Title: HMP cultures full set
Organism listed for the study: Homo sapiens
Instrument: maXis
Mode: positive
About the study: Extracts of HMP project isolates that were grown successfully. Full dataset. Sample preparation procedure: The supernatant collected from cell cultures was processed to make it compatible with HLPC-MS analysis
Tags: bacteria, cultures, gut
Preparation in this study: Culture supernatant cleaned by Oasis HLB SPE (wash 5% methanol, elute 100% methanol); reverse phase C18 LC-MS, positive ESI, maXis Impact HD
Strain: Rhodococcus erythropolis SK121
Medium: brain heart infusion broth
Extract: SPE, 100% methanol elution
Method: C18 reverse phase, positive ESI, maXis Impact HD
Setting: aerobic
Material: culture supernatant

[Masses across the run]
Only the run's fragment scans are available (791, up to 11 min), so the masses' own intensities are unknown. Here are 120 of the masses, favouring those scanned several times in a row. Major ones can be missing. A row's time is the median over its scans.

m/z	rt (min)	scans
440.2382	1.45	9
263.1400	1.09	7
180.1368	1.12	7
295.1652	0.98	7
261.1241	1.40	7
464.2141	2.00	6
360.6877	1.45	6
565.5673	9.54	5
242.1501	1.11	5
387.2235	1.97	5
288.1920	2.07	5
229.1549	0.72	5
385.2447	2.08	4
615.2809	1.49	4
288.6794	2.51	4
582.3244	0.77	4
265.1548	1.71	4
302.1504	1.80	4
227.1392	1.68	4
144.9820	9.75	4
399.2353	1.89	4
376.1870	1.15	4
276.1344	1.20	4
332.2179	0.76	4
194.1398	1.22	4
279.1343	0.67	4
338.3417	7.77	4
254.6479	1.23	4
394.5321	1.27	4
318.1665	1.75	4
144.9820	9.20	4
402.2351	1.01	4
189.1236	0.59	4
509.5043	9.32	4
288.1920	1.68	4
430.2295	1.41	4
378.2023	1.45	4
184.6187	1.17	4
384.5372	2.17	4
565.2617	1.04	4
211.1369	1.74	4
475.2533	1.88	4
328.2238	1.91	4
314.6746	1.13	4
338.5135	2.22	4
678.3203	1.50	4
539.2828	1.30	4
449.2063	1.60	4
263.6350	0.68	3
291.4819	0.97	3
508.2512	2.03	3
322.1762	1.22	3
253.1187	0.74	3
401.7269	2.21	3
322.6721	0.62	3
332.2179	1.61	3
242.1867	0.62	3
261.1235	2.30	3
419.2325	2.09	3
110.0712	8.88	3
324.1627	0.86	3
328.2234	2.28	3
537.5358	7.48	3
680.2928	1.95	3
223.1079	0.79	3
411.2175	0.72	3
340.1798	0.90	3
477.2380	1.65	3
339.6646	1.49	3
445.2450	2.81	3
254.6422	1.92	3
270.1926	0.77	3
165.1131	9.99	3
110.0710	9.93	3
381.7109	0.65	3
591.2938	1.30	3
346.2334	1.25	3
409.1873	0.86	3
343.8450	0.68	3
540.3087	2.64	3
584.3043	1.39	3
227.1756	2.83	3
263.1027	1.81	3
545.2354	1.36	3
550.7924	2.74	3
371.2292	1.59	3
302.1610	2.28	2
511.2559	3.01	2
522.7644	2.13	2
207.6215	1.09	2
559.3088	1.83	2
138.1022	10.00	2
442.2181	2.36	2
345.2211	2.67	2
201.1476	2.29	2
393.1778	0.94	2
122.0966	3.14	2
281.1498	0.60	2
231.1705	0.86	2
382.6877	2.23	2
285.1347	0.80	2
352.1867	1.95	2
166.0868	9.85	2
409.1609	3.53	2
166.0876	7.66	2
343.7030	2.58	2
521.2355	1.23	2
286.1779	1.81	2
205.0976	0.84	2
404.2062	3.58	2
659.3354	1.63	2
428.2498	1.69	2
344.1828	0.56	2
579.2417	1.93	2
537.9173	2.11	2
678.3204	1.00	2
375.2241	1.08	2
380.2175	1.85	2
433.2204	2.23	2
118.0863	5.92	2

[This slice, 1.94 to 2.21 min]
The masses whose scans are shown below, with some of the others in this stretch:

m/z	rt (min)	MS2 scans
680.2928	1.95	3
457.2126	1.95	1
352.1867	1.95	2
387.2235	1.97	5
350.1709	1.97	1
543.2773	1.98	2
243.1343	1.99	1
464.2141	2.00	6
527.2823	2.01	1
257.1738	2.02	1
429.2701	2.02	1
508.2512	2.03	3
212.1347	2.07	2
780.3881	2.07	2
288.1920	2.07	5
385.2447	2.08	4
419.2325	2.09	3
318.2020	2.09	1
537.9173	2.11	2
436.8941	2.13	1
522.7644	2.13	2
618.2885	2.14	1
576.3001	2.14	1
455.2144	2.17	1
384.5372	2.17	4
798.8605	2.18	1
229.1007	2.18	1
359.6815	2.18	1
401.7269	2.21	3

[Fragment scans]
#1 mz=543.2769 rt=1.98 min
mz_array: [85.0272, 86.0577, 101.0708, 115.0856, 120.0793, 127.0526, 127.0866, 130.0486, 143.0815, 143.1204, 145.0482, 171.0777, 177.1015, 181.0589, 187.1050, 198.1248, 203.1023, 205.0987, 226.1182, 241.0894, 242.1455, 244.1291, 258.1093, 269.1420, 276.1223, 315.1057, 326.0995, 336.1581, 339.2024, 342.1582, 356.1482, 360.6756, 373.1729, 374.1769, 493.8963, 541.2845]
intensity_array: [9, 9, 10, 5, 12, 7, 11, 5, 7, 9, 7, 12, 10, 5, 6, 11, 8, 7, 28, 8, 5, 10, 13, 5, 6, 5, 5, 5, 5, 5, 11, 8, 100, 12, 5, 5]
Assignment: Ion C23H39N6O9+, likely [M+H]+ of C23H38N6O9; structure open. This scan alone may not settle the call. Confidence 0.90.

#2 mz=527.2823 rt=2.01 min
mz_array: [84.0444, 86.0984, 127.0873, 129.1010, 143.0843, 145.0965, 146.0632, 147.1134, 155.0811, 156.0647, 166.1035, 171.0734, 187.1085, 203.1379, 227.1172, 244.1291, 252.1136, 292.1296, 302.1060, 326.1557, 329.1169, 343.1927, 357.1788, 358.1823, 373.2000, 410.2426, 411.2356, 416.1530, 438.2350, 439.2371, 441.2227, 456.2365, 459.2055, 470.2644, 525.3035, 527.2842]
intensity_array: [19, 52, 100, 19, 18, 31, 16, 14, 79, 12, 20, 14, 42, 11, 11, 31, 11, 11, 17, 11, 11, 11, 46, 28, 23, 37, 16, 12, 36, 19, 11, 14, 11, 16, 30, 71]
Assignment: Ion C23H39N6O8+, likely [M+H]+ of C23H38N6O8; structure open. This scan alone may not settle the call. Confidence 0.89.

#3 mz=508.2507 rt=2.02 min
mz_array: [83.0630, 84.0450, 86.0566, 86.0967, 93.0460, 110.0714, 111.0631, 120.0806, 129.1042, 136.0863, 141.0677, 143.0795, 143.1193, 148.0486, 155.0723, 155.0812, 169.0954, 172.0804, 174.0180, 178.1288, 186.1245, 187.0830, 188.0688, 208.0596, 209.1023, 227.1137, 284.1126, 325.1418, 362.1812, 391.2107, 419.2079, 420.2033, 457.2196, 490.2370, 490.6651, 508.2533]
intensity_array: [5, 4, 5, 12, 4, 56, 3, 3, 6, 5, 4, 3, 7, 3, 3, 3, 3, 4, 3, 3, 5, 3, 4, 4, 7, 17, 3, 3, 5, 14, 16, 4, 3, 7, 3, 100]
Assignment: Best ion formula, uncertain: C22H34N7O7+. Confidence 0.57.

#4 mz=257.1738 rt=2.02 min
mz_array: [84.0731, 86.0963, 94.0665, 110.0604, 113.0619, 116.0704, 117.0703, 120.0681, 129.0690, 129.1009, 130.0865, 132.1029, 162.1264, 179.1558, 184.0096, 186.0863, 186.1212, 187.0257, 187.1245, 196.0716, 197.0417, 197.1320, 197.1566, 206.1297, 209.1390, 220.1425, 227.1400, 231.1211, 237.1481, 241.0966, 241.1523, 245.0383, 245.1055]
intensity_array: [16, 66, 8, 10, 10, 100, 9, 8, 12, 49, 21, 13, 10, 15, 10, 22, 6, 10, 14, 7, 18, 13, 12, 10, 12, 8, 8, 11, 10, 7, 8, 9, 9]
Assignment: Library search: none. No formula scored well. Fragments with one fitting formula: 86.0963 C5H12N+.

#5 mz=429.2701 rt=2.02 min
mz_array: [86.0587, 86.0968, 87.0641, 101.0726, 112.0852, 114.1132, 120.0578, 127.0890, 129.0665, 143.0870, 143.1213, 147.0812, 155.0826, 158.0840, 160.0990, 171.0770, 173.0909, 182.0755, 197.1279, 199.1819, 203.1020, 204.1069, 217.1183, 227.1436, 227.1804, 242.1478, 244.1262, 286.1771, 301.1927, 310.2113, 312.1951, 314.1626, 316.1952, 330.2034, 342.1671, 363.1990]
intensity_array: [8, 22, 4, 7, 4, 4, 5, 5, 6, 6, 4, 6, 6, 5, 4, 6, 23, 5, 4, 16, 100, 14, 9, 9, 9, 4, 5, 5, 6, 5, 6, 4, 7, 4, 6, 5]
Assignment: Best ion formula, uncertain: C20H37N4O6+. Confidence 0.57.

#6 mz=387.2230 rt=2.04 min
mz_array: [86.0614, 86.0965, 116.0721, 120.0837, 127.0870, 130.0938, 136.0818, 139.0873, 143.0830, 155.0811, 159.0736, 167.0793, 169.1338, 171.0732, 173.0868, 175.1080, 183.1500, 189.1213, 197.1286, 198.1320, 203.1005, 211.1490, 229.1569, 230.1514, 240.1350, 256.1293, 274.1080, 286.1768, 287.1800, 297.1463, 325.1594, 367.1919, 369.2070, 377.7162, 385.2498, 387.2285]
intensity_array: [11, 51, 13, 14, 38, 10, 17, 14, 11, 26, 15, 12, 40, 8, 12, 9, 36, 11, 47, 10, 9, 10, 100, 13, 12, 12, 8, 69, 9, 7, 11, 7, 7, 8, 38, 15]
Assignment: Best ion formula, uncertain: C17H31N4O6+. Confidence 0.81.

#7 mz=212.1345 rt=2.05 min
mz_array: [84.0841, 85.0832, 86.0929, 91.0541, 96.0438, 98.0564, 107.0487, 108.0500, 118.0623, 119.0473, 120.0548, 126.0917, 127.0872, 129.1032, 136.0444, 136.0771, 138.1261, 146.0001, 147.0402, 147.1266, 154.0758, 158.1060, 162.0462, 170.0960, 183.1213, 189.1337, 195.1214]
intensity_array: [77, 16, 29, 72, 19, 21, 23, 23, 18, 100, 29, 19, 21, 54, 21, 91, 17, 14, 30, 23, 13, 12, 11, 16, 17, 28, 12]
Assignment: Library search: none. No formula scored well.

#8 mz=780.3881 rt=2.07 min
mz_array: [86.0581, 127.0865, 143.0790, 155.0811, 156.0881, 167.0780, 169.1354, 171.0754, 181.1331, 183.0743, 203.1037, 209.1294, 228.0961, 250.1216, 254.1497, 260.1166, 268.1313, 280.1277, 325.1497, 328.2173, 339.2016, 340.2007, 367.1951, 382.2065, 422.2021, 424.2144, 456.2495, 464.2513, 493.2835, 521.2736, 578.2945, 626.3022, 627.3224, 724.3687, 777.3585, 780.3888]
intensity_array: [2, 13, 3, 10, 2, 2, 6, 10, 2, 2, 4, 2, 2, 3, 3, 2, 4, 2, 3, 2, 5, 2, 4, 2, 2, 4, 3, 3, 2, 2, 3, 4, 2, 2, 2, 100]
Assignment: Ion C34H54N9O12+, likely [M+H]+ of C34H53N9O12; structure open. Confidence 0.90.

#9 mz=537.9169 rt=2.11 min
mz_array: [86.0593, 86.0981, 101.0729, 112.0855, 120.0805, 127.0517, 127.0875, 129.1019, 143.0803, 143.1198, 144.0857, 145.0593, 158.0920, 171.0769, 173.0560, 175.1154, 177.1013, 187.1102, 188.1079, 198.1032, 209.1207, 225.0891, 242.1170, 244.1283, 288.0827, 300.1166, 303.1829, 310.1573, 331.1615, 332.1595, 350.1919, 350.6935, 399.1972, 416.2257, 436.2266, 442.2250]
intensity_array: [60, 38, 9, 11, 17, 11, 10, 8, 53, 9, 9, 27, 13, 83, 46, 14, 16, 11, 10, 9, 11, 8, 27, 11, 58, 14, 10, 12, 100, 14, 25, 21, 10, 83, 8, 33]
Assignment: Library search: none. No formula scored well. Fragments with one fitting formula: 127.0875 C6H11N2O+, 86.0593 C4H8NO+.

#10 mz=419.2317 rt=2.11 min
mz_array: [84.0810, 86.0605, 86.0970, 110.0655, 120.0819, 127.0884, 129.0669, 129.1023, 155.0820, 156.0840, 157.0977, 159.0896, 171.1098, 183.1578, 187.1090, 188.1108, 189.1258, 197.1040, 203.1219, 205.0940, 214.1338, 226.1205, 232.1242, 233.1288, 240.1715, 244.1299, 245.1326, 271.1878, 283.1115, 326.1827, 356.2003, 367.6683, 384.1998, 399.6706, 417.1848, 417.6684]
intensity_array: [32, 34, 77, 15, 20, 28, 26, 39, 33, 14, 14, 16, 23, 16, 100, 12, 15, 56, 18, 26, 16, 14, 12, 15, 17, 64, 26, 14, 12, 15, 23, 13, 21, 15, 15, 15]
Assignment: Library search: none. No formula scored well. Fragments with one fitting formula: 86.0970 C5H12N+, 86.0605 C4H8NO+, 84.0810 C5H10N+.

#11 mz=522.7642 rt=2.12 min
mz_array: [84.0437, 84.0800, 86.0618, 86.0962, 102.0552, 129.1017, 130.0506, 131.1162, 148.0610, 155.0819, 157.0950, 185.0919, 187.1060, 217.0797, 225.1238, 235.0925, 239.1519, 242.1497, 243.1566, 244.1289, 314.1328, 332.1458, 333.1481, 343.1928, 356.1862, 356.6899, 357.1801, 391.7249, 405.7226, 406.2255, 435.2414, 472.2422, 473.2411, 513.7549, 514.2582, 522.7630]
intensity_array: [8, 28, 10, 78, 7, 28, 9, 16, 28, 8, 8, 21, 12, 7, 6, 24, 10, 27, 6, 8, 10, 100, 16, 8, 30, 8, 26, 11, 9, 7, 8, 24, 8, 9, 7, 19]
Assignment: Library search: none. No formula scored well. Fragments with one fitting formula: 102.0552 C4H8NO2+, 86.0962 C5H12N+, 84.0800 C5H10N+.

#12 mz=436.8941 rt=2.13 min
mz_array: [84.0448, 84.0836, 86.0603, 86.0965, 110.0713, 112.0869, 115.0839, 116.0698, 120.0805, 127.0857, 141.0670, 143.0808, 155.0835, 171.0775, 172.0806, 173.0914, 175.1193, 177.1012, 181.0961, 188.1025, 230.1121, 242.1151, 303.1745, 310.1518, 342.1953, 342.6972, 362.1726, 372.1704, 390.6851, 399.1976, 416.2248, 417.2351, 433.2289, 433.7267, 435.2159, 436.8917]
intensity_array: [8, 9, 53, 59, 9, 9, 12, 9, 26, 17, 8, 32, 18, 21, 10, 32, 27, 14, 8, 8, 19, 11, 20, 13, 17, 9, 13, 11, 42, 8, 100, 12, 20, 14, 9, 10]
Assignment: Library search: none. No formula scored well. Fragments with one fitting formula: 116.0698 C5H10NO2+, 86.0965 C5H12N+, 86.0603 C4H8NO+, 84.0448 C4H6NO+.

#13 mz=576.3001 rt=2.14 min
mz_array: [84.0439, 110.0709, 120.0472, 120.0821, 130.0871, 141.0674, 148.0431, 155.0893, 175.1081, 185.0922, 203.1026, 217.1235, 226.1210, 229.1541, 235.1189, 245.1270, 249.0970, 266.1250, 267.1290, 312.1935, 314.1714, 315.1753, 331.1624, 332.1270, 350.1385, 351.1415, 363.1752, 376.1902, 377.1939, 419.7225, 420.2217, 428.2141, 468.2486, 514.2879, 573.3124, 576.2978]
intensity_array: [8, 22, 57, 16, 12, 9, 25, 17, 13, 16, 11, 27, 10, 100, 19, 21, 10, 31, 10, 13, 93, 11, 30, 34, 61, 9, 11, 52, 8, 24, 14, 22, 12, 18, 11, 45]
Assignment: Best ion formula, uncertain: C28H42N5O8+. This scan alone may not settle the call. Confidence 0.60.

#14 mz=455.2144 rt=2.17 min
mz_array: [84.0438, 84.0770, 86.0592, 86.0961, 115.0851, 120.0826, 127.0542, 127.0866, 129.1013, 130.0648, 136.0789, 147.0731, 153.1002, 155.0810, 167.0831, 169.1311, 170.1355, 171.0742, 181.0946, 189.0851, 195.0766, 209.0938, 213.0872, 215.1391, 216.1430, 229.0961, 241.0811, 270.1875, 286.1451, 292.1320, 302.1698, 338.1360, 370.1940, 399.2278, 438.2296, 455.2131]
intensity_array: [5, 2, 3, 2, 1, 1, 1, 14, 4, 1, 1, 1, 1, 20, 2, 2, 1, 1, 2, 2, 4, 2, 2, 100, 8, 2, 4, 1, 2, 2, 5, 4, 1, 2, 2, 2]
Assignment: Best ion formula, uncertain: C20H31N4O8+. Confidence 0.89.

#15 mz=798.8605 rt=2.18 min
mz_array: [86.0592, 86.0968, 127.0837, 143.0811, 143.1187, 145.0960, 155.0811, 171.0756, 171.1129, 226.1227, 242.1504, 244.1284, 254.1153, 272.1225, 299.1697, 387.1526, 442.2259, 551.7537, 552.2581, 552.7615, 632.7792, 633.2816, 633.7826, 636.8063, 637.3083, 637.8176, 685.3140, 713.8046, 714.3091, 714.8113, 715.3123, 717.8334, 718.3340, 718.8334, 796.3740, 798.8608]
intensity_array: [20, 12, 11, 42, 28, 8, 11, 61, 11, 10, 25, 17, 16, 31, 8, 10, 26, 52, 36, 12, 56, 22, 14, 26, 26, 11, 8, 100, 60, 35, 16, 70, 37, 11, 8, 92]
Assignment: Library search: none. No formula scored well. Precursor loses C6H10O5 to 636.8063. Fragments with one fitting formula: 145.0960 C6H13N2O2+, 143.1187 C7H15N2O+, 143.0811 C6H11N2O2+, 86.0968 C5H12N+, 86.0592 C4H8NO+.

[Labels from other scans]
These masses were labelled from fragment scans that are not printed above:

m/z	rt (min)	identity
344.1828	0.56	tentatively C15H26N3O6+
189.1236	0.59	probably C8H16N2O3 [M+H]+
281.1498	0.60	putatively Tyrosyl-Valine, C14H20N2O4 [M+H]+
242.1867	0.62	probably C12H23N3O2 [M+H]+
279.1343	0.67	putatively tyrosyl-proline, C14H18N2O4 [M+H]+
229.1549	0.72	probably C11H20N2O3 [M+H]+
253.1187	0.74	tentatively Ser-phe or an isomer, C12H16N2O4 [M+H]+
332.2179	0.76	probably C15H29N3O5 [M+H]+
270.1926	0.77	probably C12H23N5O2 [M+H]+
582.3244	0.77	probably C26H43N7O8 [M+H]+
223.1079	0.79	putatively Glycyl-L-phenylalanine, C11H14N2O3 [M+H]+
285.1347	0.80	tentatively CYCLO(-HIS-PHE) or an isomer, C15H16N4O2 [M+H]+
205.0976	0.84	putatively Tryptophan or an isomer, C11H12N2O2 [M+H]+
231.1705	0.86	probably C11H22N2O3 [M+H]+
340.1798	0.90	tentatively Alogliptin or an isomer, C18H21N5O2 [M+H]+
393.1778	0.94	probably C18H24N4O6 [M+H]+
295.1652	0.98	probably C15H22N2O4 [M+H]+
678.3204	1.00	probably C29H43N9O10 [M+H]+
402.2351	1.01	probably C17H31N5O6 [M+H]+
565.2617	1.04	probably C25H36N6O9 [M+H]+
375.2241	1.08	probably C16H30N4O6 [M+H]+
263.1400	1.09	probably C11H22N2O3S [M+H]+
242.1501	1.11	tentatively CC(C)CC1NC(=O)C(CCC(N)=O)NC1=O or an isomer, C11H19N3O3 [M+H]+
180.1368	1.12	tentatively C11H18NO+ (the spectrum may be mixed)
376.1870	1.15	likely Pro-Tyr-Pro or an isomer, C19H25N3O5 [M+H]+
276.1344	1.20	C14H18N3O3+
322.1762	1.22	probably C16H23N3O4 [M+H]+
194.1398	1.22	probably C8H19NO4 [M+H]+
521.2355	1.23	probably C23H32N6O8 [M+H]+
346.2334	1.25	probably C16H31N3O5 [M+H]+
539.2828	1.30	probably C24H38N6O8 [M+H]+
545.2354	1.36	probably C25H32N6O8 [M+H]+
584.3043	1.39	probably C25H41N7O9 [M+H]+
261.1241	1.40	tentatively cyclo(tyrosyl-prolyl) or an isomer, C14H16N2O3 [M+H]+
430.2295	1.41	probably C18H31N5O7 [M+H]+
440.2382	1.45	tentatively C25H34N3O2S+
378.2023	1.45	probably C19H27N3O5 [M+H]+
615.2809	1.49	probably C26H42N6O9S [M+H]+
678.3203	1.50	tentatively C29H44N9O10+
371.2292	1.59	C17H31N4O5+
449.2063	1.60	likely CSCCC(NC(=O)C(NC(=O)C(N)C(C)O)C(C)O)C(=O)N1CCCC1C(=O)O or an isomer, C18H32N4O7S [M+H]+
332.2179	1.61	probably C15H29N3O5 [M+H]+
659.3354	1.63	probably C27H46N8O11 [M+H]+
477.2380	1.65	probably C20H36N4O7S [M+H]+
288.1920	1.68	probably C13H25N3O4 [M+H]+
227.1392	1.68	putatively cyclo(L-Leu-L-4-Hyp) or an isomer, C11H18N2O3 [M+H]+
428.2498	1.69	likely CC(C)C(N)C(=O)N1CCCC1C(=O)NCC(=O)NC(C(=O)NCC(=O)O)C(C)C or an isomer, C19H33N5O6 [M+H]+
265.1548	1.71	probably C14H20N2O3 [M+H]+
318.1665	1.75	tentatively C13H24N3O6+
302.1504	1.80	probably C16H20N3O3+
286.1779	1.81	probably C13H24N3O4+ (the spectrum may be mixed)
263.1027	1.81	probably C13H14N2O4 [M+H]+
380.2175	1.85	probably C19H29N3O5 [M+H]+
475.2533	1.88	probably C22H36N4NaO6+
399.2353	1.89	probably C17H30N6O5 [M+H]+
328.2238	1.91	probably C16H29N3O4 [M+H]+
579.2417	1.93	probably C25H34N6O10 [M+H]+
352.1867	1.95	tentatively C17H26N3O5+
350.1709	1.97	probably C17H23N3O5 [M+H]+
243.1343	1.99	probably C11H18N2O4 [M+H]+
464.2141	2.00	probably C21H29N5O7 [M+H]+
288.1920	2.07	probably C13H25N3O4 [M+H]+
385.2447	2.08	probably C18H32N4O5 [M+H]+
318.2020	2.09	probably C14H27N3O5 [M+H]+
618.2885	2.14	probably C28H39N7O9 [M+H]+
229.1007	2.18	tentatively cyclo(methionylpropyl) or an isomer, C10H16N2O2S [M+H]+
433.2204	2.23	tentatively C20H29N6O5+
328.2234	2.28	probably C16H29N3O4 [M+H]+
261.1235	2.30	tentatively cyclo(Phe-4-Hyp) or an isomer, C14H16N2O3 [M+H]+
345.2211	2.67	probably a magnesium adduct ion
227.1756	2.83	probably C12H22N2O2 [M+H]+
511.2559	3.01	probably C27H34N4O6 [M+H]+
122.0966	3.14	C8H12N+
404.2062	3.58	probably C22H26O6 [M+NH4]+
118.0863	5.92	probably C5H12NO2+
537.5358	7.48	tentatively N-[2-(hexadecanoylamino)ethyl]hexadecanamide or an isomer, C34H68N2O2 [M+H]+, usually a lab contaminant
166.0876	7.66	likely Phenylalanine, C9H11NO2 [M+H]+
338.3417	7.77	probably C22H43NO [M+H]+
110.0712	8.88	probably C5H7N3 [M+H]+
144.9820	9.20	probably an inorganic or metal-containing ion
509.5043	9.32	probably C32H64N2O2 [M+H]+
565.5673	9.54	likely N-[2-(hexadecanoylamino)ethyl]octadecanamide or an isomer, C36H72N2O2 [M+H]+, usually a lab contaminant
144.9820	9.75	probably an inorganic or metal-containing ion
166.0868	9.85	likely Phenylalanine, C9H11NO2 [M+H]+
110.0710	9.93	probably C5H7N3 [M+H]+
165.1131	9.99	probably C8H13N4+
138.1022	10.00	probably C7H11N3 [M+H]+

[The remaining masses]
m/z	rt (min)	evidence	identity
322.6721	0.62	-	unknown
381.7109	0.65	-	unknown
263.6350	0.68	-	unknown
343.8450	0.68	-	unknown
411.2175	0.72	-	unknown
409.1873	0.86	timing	probably [2M+H]+ of the molecule that gives 205.0976 (putatively Tryptophan or an isomer)
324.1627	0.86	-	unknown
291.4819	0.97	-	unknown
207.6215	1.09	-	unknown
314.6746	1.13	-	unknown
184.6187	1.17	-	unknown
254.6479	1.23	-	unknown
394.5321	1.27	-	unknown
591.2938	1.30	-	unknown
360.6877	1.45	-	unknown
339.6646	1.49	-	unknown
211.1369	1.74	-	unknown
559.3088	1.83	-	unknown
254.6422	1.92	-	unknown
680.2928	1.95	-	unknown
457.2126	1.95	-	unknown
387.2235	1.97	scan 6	tentatively C17H31N4O6+
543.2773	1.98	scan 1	probably C23H38N6O9 [M+H]+
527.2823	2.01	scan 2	probably C23H38N6O8 [M+H]+
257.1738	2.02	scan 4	unknown
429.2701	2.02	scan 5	tentatively C20H37N4O6+
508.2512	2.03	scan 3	tentatively C22H34N7O7+
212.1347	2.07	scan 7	unknown
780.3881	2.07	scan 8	probably C34H53N9O12 [M+H]+
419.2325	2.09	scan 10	unknown
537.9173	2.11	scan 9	unknown
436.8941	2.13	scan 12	unknown
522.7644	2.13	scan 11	unknown
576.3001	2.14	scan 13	tentatively C28H42N5O8+
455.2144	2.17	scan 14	tentatively C20H31N4O8+
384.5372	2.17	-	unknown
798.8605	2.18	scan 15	unknown
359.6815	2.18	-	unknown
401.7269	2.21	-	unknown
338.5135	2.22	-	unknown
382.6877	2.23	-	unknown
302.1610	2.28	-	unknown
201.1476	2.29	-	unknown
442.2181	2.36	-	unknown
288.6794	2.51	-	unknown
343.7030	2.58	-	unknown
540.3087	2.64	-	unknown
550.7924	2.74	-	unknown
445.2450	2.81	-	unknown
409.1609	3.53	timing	probably [M+Na]+ of the molecule that gives 404.2062 (C22H26O6)

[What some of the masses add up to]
- At 0.84 min, 2 masses probably come from one molecule, putatively Tryptophan or an isomer (C11H12N2O2): 205.0976 [M+H]+ and 409.1873 [2M+H]+.
- At 3.58 min, 2 masses probably come from one molecule, C22H26O6: 404.2062 [M+NH4]+ and 409.1609 [M+Na]+.